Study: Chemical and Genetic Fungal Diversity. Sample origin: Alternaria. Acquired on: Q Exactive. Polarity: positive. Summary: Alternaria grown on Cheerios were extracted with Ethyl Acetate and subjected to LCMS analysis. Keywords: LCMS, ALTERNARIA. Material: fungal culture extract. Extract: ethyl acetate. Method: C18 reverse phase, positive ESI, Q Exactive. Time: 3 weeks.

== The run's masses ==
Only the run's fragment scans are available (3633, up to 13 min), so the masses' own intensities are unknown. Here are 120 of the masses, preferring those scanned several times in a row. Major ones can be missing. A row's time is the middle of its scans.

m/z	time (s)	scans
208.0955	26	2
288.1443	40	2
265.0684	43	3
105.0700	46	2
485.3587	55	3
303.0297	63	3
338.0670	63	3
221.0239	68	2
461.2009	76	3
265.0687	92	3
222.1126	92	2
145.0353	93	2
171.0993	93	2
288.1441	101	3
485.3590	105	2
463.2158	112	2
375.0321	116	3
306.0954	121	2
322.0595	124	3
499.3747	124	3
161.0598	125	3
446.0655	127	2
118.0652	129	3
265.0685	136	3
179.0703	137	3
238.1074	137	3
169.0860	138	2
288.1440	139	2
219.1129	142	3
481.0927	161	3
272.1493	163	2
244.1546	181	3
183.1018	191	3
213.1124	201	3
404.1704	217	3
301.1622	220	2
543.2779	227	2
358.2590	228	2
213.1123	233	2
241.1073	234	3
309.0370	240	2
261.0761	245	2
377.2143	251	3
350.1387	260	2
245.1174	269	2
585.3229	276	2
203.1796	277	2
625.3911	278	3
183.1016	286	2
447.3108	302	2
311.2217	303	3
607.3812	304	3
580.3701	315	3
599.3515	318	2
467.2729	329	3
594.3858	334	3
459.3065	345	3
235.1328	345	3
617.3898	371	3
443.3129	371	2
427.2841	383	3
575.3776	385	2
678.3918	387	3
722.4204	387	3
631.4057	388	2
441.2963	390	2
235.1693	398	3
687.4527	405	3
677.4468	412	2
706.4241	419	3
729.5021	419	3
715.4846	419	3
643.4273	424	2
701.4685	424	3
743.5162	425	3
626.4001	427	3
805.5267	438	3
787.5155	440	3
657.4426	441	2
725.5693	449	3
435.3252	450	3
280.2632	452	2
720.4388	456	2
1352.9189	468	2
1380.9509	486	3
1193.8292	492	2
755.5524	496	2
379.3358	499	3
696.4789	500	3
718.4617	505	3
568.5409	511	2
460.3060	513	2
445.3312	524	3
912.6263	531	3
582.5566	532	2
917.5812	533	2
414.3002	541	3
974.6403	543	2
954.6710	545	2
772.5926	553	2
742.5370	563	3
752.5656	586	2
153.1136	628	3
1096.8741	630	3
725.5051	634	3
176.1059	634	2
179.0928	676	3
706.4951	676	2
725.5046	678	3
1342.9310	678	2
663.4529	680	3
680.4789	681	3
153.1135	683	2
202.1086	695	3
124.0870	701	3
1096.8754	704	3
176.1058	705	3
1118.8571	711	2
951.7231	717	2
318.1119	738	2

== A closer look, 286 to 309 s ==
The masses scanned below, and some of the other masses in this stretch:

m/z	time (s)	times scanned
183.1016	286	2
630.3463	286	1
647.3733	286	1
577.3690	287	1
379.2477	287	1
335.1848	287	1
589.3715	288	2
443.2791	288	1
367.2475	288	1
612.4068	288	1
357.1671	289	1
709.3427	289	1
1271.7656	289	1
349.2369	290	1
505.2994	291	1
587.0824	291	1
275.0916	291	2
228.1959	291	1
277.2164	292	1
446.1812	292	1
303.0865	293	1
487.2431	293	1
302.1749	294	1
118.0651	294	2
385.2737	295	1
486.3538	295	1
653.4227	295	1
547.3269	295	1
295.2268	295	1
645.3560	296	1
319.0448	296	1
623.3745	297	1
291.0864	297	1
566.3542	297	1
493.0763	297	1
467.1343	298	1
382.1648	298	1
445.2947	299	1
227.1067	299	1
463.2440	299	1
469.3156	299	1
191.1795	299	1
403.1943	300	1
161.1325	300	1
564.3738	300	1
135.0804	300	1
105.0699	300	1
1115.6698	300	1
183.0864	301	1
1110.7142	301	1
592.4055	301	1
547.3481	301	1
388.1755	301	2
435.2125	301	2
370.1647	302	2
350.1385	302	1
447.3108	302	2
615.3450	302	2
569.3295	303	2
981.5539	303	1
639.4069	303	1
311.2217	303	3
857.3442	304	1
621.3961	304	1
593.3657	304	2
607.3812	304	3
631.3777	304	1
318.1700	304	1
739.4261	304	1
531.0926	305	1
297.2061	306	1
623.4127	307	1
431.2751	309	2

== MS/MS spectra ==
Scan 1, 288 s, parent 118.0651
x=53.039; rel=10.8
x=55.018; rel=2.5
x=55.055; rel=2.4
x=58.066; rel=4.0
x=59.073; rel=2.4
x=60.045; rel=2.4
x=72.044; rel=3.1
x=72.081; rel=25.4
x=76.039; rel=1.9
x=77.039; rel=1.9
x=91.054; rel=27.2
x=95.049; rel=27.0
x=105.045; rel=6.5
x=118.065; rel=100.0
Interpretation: Best ion formula, uncertain: C8H8N+.

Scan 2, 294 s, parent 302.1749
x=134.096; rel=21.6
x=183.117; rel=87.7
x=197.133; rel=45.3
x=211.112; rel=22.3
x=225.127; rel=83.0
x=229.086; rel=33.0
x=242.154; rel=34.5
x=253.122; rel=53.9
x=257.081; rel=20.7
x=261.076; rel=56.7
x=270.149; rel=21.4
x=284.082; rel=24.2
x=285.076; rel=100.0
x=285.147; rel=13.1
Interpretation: Best ion formula, uncertain: C18H24NO3+.
Peak assignments: 134.096 C9H12N+ | 183.117 C14H15+ | 197.133 C15H17+ | 211.112 C15H15O+ (loss of C3H9NO2) | 225.127 C16H17O+ (loss of C2H7NO2) | 229.086 C14H13O3+ (loss of C4H11N) | 242.154 C16H20NO+ (loss of C2H4O2) | 253.122 C17H17O2+ | 270.149 C17H20NO2+ (loss of CH4O)

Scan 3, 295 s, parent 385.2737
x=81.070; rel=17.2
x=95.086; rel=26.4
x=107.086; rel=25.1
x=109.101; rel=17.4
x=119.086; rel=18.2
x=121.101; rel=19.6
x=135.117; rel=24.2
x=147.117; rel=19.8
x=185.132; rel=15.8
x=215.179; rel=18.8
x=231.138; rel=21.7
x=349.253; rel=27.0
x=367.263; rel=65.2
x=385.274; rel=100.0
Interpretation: Ion formula C25H37O3+; adduct and structure open.
Peak assignments: 81.070 C6H9+ | 95.086 C7H11+ | 107.086 C8H11+ | 109.101 C8H13+ | 119.086 C9H11+ | 121.101 C9H13+ | 135.117 C10H15+ | 147.117 C11H15+ | 185.132 C14H17+ | 215.179 C16H23+ | 231.138 C15H19O2+ | 349.253 C25H33O+ (loss of 2 H2O) | 367.263 C25H35O2+ (loss of H2O) | 385.274 precursor

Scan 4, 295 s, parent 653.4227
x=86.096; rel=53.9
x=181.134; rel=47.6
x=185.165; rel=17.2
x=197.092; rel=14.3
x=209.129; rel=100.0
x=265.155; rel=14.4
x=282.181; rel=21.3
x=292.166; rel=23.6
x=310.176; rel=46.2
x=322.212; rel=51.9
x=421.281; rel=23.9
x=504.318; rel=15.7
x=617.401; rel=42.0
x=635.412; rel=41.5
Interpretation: Likely formula C32H56N6O8 ([M+H]+, ion C32H57N6O8+). Likely class: Carboxylic acids and derivatives.
Peak assignments: 86.096 C5H12N+ | 181.134 C10H17N2O+ | 185.165 C10H21N2O+ | 197.092 C9H13N2O3+ | 209.129 C11H17N2O2+ | 265.155 C14H21N2O3+ | 282.181 C14H24N3O3+ | 292.166 C15H22N3O3+ | 310.176 C15H24N3O4+ | 322.212 C17H28N3O3+ | 504.318 C26H42N5O5+ | 617.401 C32H53N6O6+ (loss of 2 H2O) | 635.412 C32H55N6O7+ (loss of H2O)

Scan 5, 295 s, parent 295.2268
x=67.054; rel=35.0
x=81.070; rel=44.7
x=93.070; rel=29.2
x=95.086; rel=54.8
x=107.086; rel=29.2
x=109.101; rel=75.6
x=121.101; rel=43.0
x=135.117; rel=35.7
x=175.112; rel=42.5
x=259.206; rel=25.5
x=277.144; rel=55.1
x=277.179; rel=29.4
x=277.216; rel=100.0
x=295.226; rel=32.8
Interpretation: Ion formula C18H31O3+; adduct and structure open.
Peak assignments: 67.054 C5H7+ | 81.070 C6H9+ | 93.070 C7H9+ | 95.086 C7H11+ | 107.086 C8H11+ | 109.101 C8H13+ | 121.101 C9H13+ | 135.117 C10H15+ | 259.206 C18H27O+ (loss of 2 H2O) | 277.216 C18H29O2+ (loss of H2O) | 295.226 precursor

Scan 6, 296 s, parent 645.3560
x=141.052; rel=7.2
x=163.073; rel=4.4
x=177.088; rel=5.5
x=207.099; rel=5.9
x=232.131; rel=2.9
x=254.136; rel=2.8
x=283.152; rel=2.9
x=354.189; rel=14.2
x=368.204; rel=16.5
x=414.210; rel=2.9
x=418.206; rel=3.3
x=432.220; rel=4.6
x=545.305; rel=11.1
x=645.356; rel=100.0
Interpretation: Not annotated.

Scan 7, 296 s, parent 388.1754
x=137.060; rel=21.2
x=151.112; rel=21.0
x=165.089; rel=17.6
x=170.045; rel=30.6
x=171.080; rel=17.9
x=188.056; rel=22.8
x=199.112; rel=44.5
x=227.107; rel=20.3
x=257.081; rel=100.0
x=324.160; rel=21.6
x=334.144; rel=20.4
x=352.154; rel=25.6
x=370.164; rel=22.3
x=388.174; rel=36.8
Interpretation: Best ion formula, uncertain: C21H26NO6+.
Peak assignments: 137.060 C8H9O2+ | 151.112 C10H15O+ | 170.045 C7H8NO4+ | 171.080 C12H11O+ | 188.056 C7H10NO5+ | 199.112 C14H15O+ | 227.107 C15H15O2+ | 257.081 C15H13O4+ | 324.160 C20H22NO3+ (loss of CH2O2 + H2O) | 334.144 C21H20NO3+ (loss of 3 H2O) | 352.154 C21H22NO4+ (loss of 2 H2O) | 370.164 C21H24NO5+ (loss of H2O) | 388.174 precursor

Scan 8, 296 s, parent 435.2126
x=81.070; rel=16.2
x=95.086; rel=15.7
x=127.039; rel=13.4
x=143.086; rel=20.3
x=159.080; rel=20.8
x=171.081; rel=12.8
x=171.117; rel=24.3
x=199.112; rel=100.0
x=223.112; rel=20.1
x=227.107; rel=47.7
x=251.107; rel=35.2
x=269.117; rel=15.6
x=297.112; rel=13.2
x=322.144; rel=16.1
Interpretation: Best ion formula, uncertain: C22H31N2O7+. Another ion of the same compound would help confirm this.
Peak assignments: 81.070 C6H9+ | 95.086 C7H11+ | 127.039 C6H7O3+ | 143.086 C11H11+ | 159.080 C11H11O+ | 171.081 C12H11O+ | 171.117 C13H15+ | 199.112 C14H15O+ | 223.112 C16H15O+ | 227.107 C15H15O2+ | 269.117 C17H17O3+ | 322.144 C20H20NO3+

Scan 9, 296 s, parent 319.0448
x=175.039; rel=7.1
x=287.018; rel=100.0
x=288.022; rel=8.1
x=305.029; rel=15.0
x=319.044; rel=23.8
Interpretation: Ion formula C15H11O8+; adduct and structure open.
Peak assignments: 175.039 C10H7O3+ | 305.029 C14H9O8+ (loss of CH2) | 319.044 precursor

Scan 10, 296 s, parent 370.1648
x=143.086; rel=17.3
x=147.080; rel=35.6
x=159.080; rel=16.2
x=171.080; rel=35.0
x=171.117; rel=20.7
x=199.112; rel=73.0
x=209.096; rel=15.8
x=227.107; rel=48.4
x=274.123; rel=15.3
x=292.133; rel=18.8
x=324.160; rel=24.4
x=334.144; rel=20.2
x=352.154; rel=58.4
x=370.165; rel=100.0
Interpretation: Ion formula C21H24NO5+; adduct and structure open.
Peak assignments: 143.086 C11H11+ | 147.080 C10H11O+ | 159.080 C11H11O+ | 171.080 C12H11O+ | 171.117 C13H15+ | 199.112 C14H15O+ | 209.096 C15H13O+ | 227.107 C15H15O2+ | 274.123 C19H16NO+ | 292.133 C19H18NO2+ (loss of C2H6O3) | 324.160 C20H22NO3+ (loss of CH2O2) | 334.144 C21H20NO3+ (loss of 2 H2O) | 352.154 C21H22NO4+ (loss of H2O) | 370.165 precursor

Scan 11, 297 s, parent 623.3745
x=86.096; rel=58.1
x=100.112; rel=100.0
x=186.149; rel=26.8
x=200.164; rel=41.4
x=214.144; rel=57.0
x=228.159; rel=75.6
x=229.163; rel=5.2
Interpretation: Small ions: 100.112 C6H14N+, 86.096 C5H12N+. Possible markers: 86.096 (leucine or isoleucine immonium). Candidate ion formulas, none certain: C29H55N2O12+ 0.37.

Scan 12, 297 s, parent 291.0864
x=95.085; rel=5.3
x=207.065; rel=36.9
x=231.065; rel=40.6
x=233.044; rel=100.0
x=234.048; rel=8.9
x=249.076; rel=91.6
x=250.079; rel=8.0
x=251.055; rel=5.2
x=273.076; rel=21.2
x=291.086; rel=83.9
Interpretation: [M+H]+, C15H14O6, COc1cc(O)cc2cc3c(c(O)c12)C(=O)CC(C)(O)O3, Fonsecin [level 2] A positional isomer or stereoisomer could give the same spectrum.
Peak assignments: 207.065 C11H11O4+ (loss of C4H4O2) | 231.065 C13H11O4+ (loss of C2H4O2) | 233.044 C12H9O5+ (loss of C3H6O) | 249.076 C13H13O5+ (loss of C2H2O) | 251.055 C12H11O6+ (loss of C3H4) | 273.076 C15H13O5+ (loss of H2O) | 291.086 precursor

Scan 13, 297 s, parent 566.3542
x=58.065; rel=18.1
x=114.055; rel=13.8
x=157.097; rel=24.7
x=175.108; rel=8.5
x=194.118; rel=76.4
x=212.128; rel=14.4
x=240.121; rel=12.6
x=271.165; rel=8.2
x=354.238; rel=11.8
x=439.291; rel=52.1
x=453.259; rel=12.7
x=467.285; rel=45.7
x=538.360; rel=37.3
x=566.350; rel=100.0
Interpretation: Level 3: related to the [M+H]+ ion of 3-L-Valinedestruxin B, CCC(C)C1NC(=O)C2CCCN2C(=O)C(CC(C)C)OC(=O)CCNC(=O)C(C)N(C)C(=O)C(C(C)C)NC1=O, with -CH2 (-14.0157 Da). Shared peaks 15, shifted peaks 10. Likely C28H47N5O7, observed as [M+H]+. Most simply one CH2 fewer (demethylated form or lower homolog), position undetermined. The link is tentative.
Peak assignments: 58.065 C3H8N+ | 114.055 C5H8NO2+ | 157.097 C7H13N2O2+ | 175.108 C7H15N2O3+ | 194.118 C11H16NO2+ | 212.128 C11H18NO3+ | 271.165 C13H23N2O4+ | 354.238 C18H32N3O4+ | 439.291 C22H39N4O5+ | 467.285 C23H39N4O6+ (loss of C5H9NO) | 538.360 C27H48N5O6+ (loss of CO) | 566.350 precursor

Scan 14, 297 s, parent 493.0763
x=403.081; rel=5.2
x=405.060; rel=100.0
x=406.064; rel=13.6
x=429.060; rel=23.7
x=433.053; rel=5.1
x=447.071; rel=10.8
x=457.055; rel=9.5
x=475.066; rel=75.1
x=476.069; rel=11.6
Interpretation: Best ion formula, uncertain: C25H17O11+.
Peak assignments: 403.081 C23H15O7+ (loss of C2H2O4) | 405.060 C22H13O8+ (loss of C3H4O3) | 429.060 C24H13O8+ (loss of CH2O2 + H2O) | 447.071 C24H15O9+ (loss of CH2O2) | 457.055 C25H13O9+ (loss of 2 H2O) | 475.066 C25H15O10+ (loss of H2O)

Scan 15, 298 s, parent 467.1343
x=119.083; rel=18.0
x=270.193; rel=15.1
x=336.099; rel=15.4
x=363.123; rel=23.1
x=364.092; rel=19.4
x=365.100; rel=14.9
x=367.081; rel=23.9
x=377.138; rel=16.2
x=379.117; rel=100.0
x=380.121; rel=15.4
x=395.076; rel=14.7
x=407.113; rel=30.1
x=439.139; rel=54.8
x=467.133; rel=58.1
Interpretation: Ion formula C25H23O9+; adduct and structure open.
Peak assignments: 336.099 C20H16O5+• | 363.123 C22H19O5+ | 367.081 C20H15O7+ | 377.138 C23H21O5+ (loss of C2H2O4) | 379.117 C22H19O6+ (loss of C3H4O3) | 395.076 C21H15O8+ (loss of C4H8O) | 407.113 C23H19O7+ (loss of C2H4O2) | 439.139 C24H23O8+ (loss of CO) | 467.133 precursor

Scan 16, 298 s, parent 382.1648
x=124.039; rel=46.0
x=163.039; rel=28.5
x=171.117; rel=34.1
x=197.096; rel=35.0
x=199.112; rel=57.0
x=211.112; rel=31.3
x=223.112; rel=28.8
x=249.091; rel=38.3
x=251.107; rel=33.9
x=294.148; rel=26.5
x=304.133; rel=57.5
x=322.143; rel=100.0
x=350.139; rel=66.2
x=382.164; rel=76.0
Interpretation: Ion formula C22H24NO5+; adduct and structure open.
Peak assignments: 124.039 C6H6NO2+ | 163.039 C9H7O3+ | 171.117 C13H15+ | 197.096 C14H13O+ | 199.112 C14H15O+ | 211.112 C15H15O+ | 223.112 C16H15O+ | 249.091 C17H13O2+ | 251.107 C17H15O2+ | 294.148 C19H20NO2+ (loss of C3H4O3) | 304.133 C20H18NO2+ (loss of C2H6O3) | 322.143 C20H20NO3+ (loss of C2H4O2) | 350.139 C21H20NO4+ (loss of CH4O) | 382.164 precursor

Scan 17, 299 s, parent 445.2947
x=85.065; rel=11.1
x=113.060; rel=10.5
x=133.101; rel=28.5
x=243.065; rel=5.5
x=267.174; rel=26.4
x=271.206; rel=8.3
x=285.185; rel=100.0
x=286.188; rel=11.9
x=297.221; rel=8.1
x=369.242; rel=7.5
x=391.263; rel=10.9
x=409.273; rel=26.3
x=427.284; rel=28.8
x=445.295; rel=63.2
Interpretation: Ion formula C27H41O5+; adduct and structure open.
Peak assignments: 85.065 C5H9O+ | 113.060 C6H9O2+ | 133.101 C10H13+ | 243.065 C14H11O4+ | 267.174 C19H23O+ | 271.206 C19H27O+ | 285.185 C19H25O2+ | 297.221 C21H29O+ | 369.242 C24H33O3+ (loss of C3H8O2) | 391.263 C27H35O2+ (loss of 3 H2O) | 409.273 C27H37O3+ (loss of 2 H2O) | 427.284 C27H39O4+ (loss of H2O) | 445.295 precursor

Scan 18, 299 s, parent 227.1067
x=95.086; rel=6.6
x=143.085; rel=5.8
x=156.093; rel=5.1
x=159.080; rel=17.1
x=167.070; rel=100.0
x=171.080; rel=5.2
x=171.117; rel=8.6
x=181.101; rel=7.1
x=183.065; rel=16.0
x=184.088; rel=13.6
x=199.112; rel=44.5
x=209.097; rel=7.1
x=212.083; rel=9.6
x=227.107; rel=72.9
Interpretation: Ion formula C15H15O2+; adduct and structure open.

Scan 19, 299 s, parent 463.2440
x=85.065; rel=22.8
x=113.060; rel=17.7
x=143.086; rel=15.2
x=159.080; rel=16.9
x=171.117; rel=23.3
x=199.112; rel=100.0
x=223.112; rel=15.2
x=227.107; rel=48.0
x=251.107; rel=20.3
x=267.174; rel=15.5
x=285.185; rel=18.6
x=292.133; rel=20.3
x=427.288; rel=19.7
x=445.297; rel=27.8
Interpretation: Small ions: 171.117 C13H15+, 143.086 C11H11+, 113.060 C6H9O2+, 85.065 C5H9O+.

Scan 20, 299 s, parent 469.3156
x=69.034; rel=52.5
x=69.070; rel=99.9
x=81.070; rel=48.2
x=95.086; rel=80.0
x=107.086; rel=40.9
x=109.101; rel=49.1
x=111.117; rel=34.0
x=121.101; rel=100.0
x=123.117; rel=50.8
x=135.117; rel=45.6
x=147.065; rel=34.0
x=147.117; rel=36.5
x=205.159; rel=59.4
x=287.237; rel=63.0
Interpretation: Best ion formula, uncertain: C26H45O7+.
Peak assignments: 69.034 C4H5O+ | 69.070 C5H9+ | 81.070 C6H9+ | 95.086 C7H11+ | 107.086 C8H11+ | 109.101 C8H13+ | 111.117 C8H15+ | 121.101 C9H13+ | 123.117 C9H15+ | 135.117 C10H15+ | 147.065 C6H11O4+ | 147.117 C11H15+ | 205.159 C14H21O+ | 287.237 C20H31O+

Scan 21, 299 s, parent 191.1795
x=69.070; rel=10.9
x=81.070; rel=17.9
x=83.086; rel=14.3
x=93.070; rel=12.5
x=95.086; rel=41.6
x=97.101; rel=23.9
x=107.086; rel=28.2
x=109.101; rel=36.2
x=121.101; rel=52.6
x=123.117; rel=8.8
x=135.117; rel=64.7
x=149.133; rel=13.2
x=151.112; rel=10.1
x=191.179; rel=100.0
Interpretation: Ion formula C14H23+; adduct and structure open.
Peak assignments: 69.070 C5H9+ | 81.070 C6H9+ | 83.086 C6H11+ | 93.070 C7H9+ (loss of C7H14) | 95.086 C7H11+ (loss of C7H12) | 97.101 C7H13+ (loss of C7H10) | 107.086 C8H11+ (loss of C6H12) | 109.101 C8H13+ (loss of C6H10) | 121.101 C9H13+ (loss of C5H10) | 123.117 C9H15+ (loss of C5H8) | 135.117 C10H15+ (loss of C4H8) | 149.133 C11H17+ (loss of C3H6) | 191.179 precursor

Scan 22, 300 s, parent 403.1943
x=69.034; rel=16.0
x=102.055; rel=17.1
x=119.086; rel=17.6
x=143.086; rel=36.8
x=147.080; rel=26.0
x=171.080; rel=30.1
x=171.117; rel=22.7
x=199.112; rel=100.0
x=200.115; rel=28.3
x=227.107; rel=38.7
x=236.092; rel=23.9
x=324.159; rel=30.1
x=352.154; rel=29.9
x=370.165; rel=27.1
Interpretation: Probably not a sample metabolite as such: calcium adduct ion, CaC17H35N2O4S+.

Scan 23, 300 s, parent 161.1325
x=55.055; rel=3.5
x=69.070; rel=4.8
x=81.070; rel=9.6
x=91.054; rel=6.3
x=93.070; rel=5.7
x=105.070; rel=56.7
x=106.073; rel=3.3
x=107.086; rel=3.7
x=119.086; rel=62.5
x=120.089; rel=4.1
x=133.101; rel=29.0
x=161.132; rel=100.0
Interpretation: Ion formula C12H17+; adduct and structure open.
Peak assignments: 55.055 C4H7+ | 69.070 C5H9+ (loss of C7H8) | 81.070 C6H9+ (loss of C6H8) | 91.054 C7H7+ (loss of C5H10) | 93.070 C7H9+ (loss of C5H8) | 105.070 C8H9+ (loss of C4H8) | 107.086 C8H11+ (loss of C4H6) | 119.086 C9H11+ (loss of C3H6) | 133.101 C10H13+ (loss of C2H4) | 161.132 precursor

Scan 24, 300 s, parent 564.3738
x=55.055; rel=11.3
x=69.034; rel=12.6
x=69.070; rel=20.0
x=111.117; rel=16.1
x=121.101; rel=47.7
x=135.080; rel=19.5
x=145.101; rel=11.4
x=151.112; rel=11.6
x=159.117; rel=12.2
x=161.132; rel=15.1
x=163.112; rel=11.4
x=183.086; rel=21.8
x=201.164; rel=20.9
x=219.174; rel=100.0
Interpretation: Likely formula C28H50O10 ([M+NH4]+, ion C28H54NO10+).
Peak assignments: 55.055 C4H7+ | 69.034 C4H5O+ | 69.070 C5H9+ | 111.117 C8H15+ | 121.101 C9H13+ | 135.080 C9H11O+ | 145.101 C11H13+ | 151.112 C10H15O+ | 159.117 C12H15+ | 161.132 C12H17+ | 163.112 C11H15O+ | 183.086 C6H15O6+ | 201.164 C15H21+ | 219.174 C15H23O+

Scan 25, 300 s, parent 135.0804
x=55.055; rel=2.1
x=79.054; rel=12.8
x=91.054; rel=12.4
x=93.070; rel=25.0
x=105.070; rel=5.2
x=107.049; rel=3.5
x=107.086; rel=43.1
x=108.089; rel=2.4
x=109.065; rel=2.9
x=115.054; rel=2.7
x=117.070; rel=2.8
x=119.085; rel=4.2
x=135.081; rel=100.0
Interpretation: Ion formula C9H11O+; adduct and structure open.
Peak assignments: 55.055 C4H7+ (loss of C5H4O) | 79.054 C6H7+ (loss of C3H4O) | 91.054 C7H7+ (loss of C2H4O) | 93.070 C7H9+ (loss of C2H2O) | 105.070 C8H9+ (loss of CH2O) | 107.049 C7H7O+ (loss of C2H4) | 107.086 C8H11+ (loss of CO) | 109.065 C7H9O+ (loss of C2H2) | 117.070 C9H9+ (loss of H2O) | 135.081 precursor

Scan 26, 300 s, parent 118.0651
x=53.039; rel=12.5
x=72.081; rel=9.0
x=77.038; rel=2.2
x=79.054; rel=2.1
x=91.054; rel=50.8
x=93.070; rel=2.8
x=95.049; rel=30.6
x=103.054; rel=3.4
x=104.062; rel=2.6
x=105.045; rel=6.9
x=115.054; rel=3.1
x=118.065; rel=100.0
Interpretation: Ion formula C8H8N+; adduct and structure open.
Peak assignments: 53.039 C4H5+ (loss of C4H3N) | 77.038 C6H5+ (loss of C2H3N) | 79.054 C6H7+ (loss of C2HN) | 91.054 C7H7+ (loss of HCN) | 118.065 precursor

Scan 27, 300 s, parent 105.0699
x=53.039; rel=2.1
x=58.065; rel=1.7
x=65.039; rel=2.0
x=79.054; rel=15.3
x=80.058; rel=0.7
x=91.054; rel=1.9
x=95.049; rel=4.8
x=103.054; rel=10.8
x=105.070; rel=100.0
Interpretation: Ion formula C8H9+; adduct and structure open.
Peak assignments: 53.039 C4H5+ (loss of C4H4) | 65.039 C5H5+ (loss of C3H4) | 79.054 C6H7+ (loss of C2H2) | 91.054 C7H7+ (loss of CH2) | 105.070 precursor

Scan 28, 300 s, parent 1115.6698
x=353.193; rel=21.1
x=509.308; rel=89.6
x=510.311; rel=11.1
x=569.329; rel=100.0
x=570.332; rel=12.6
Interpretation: Appears at about the same time as scan 24, and together they fit one molecule, C28H50O10, as [M+NH4]+ there and [2M+Na]+ here. That would make the ion C56H100NaO20+.

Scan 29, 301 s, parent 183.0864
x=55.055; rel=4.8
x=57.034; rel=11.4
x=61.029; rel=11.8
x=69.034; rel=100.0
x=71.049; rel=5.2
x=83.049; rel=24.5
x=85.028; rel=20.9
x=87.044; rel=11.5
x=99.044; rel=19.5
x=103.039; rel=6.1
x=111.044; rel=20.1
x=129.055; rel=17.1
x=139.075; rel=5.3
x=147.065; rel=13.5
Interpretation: [M+H]+ of C6H14O6. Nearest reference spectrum Mannitol, C(O)C(O)C(O)C(O)C(O)CO; the fit is partial, so an isomer is as likely.
Peak assignments: 55.055 C4H7+ | 57.034 C3H5O+ | 61.029 C2H5O2+ | 69.034 C4H5O+ | 71.049 C4H7O+ | 83.049 C5H7O+ | 85.028 C4H5O2+ | 87.044 C4H7O2+ | 99.044 C5H7O2+ | 103.039 C4H7O3+ | 111.044 C6H7O2+ | 129.055 C6H9O3+ (loss of 3 H2O) | 147.065 C6H11O4+ (loss of 2 H2O)

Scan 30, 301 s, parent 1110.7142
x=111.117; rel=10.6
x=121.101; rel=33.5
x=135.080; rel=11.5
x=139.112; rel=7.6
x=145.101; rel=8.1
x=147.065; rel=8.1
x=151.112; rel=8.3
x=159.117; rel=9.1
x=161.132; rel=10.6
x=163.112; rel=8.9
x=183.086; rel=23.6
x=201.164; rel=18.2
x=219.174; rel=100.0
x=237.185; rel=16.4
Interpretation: Comes out with scan 24, and the two masses fit one molecule, C28H50O10, as [M+NH4]+ there and [2M+NH4]+ here. So this ion is probably C56H104NO20+.
Peak assignments: 111.117 C8H15+ | 121.101 C9H13+ | 135.080 C9H11O+ | 139.112 C9H15O+ | 145.101 C11H13+ | 147.065 C6H11O4+ | 151.112 C10H15O+ | 159.117 C12H15+ | 161.132 C12H17+ | 163.112 C11H15O+ | 183.086 C6H15O6+ | 201.164 C15H21+ | 219.174 C15H23O+ | 237.185 C15H25O2+

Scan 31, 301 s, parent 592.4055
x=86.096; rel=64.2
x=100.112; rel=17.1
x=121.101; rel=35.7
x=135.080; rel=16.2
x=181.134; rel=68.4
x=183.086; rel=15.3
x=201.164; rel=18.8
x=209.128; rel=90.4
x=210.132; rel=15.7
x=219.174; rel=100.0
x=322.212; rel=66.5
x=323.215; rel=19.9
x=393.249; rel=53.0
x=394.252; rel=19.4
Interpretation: Small ions: 135.080 C9H11O+, 121.101 C9H13+, 100.112 C6H14N+, 86.096 C5H12N+. Possible markers: 86.096 (leucine or isoleucine immonium).

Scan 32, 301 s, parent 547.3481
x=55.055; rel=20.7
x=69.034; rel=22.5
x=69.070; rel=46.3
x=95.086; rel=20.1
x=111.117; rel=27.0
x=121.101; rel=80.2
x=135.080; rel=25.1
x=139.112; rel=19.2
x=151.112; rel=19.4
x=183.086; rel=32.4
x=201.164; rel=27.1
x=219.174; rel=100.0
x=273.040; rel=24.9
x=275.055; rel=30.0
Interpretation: Appears at about the same time as scan 24, and the two masses fit one molecule, C28H50O10, as [M+NH4]+ there and [M+H]+ here. That would make the ion C28H51O10+.
Peak assignments: 55.055 C4H7+ | 69.034 C4H5O+ | 69.070 C5H9+ | 95.086 C7H11+ | 111.117 C8H15+ | 121.101 C9H13+ | 135.080 C9H11O+ | 139.112 C9H15O+ | 151.112 C10H15O+ | 183.086 C6H15O6+ | 201.164 C15H21+ | 219.174 C15H23O+

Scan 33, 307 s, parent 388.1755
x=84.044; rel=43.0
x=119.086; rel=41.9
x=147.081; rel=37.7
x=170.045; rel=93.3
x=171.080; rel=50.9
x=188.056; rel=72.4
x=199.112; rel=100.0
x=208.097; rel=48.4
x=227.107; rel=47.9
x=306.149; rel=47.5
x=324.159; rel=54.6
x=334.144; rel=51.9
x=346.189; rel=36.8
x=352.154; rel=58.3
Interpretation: Likely formula C21H25NO6 ([M+H]+, ion C21H26NO6+).
Peak assignments: 84.044 C4H6NO+ | 119.086 C9H11+ | 147.081 C10H11O+ | 170.045 C7H8NO4+ | 171.080 C12H11O+ | 188.056 C7H10NO5+ | 199.112 C14H15O+ | 208.097 C11H14NO3+ | 227.107 C15H15O2+ | 306.149 C20H20NO2+ | 324.159 C20H22NO3+ (loss of CH2O2 + H2O) | 334.144 C21H20NO3+ (loss of 3 H2O) | 352.154 C21H22NO4+ (loss of 2 H2O)

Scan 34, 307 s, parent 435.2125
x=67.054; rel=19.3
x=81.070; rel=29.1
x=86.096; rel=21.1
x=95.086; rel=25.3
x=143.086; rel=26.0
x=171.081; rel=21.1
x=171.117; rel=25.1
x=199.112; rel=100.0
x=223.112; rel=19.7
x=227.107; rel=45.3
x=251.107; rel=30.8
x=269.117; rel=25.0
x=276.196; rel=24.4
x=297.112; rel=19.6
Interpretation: Candidate ion formulas, none certain: C22H31N2O7+ 0.66. If right, neutral C22H30N2O7, [M+H]+. If C22H31N2O7+: assigned product ions: 276.196 C17H26NO2+, 269.117 C17H17O3+, 227.107 C15H15O2+, 223.112 C16H15O+, 199.112 C14H15O+, 171.117 C13H15+, 171.081 C12H11O+, 143.086 C11H11+, 95.086 C7H11+, 86.096 C5H12N+, 81.070 C6H9+, 67.054 C5H7+.

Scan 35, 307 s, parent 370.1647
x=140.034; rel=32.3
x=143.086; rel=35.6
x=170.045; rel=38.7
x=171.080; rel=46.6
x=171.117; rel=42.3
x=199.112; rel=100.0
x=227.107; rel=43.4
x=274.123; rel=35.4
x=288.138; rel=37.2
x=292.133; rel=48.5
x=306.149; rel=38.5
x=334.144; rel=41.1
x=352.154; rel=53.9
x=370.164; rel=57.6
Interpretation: Appears at about the same time as scan 33, and together they fit one molecule, C21H25NO6, as [M+H]+ there and [M+H-H2O]+ here. So this ion is probably C21H24NO5+.
Peak assignments: 140.034 C6H6NO3+ | 143.086 C11H11+ | 170.045 C7H8NO4+ | 171.080 C12H11O+ | 171.117 C13H15+ | 199.112 C14H15O+ | 227.107 C15H15O2+ | 274.123 C19H16NO+ | 288.138 C20H18NO+ | 292.133 C19H18NO2+ (loss of C2H6O3) | 306.149 C20H20NO2+ (loss of CH2O2 + H2O) | 334.144 C21H20NO3+ (loss of 2 H2O) | 352.154 C21H22NO4+ (loss of H2O) | 370.164 precursor

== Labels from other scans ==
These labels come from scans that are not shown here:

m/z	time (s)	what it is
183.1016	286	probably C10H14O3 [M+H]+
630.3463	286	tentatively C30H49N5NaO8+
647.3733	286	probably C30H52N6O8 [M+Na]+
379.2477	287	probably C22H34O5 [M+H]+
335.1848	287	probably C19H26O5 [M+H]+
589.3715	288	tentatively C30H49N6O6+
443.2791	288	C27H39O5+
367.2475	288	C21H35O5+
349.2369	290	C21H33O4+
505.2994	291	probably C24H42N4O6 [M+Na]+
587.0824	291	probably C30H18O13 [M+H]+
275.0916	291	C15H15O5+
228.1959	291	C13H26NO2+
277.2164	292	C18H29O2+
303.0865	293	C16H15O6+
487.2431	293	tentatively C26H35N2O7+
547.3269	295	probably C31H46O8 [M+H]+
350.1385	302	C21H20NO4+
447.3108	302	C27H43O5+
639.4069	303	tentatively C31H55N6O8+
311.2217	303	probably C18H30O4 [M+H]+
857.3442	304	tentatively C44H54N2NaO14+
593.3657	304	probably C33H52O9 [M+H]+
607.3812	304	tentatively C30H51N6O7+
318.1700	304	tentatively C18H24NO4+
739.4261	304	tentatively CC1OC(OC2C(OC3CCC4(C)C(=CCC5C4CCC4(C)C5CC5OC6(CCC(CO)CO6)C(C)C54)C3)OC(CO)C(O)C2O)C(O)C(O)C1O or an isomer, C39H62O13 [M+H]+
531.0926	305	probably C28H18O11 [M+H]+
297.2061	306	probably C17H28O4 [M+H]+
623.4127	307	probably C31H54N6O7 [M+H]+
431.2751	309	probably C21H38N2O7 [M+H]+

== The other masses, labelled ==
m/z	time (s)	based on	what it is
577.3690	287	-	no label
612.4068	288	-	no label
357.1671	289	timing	probably [M+Na]+ of the molecule that gives 335.1848 (C19H26O5)
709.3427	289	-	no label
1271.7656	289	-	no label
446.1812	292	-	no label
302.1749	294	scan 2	tentatively C18H24NO3+
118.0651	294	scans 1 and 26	tentatively C8H8N+
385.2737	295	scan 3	C25H37O3+
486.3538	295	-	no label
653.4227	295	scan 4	probably C32H56N6O8 [M+H]+
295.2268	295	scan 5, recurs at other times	C18H31O3+ (perhaps background, or a peak's tail)
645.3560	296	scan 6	no label
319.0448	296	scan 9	C15H11O8+
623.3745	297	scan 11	no label
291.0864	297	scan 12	putatively Fonsecin, C15H14O6 [M+H]+
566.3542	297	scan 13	probably C28H47N5O7 [M+H]+
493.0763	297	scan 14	tentatively C25H17O11+
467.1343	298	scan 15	C25H23O9+
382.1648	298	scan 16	C22H24NO5+
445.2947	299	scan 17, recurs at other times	C27H41O5+ (perhaps background, or a peak's tail)
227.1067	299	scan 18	probably C15H15O2+
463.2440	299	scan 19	no label
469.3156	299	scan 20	tentatively C26H45O7+
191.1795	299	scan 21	C14H23+
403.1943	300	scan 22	probably a calcium adduct ion
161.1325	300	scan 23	C12H17+
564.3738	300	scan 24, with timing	probably [M+NH4]+ of the molecule that gives 547.3481 (C28H50O10)
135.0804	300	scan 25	C9H11O+
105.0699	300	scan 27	C8H9+
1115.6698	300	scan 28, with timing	probably [2M+Na]+ of the molecule that gives 547.3481 (C28H50O10)
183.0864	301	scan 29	tentatively Mannitol or an isomer, C6H14O6 [M+H]+
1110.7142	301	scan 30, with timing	probably [2M+NH4]+ of the molecule that gives 547.3481 (C28H50O10)
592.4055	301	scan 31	no label
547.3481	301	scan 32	probably C28H50O10 [M+H]+
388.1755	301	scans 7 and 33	probably C21H25NO6 [M+H]+
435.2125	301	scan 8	tentatively C22H31N2O7+
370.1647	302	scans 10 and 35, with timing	probably [M+H-H2O]+ of the molecule that gives 388.1755 (C21H25NO6)
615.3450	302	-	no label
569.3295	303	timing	probably [M+Na]+ of the molecule that gives 547.3481 (C28H50O10)
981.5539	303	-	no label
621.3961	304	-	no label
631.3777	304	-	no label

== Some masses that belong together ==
- At 287 s, 2 masses probably come from one molecule, C19H26O5: 335.1848 [M+H]+ and 357.1671 [M+Na]+.
- At 301 s, 5 masses probably come from one molecule, C28H50O10: 547.3481 [M+H]+, 569.3295 [M+Na]+, 564.3738 [M+NH4]+, 1115.6698 [2M+Na]+ and 1110.7142 [2M+NH4]+.
- At 301 s, 2 masses probably come from one molecule, C21H25NO6: 388.1755 [M+H]+ and 370.1647 [M+H-H2O]+.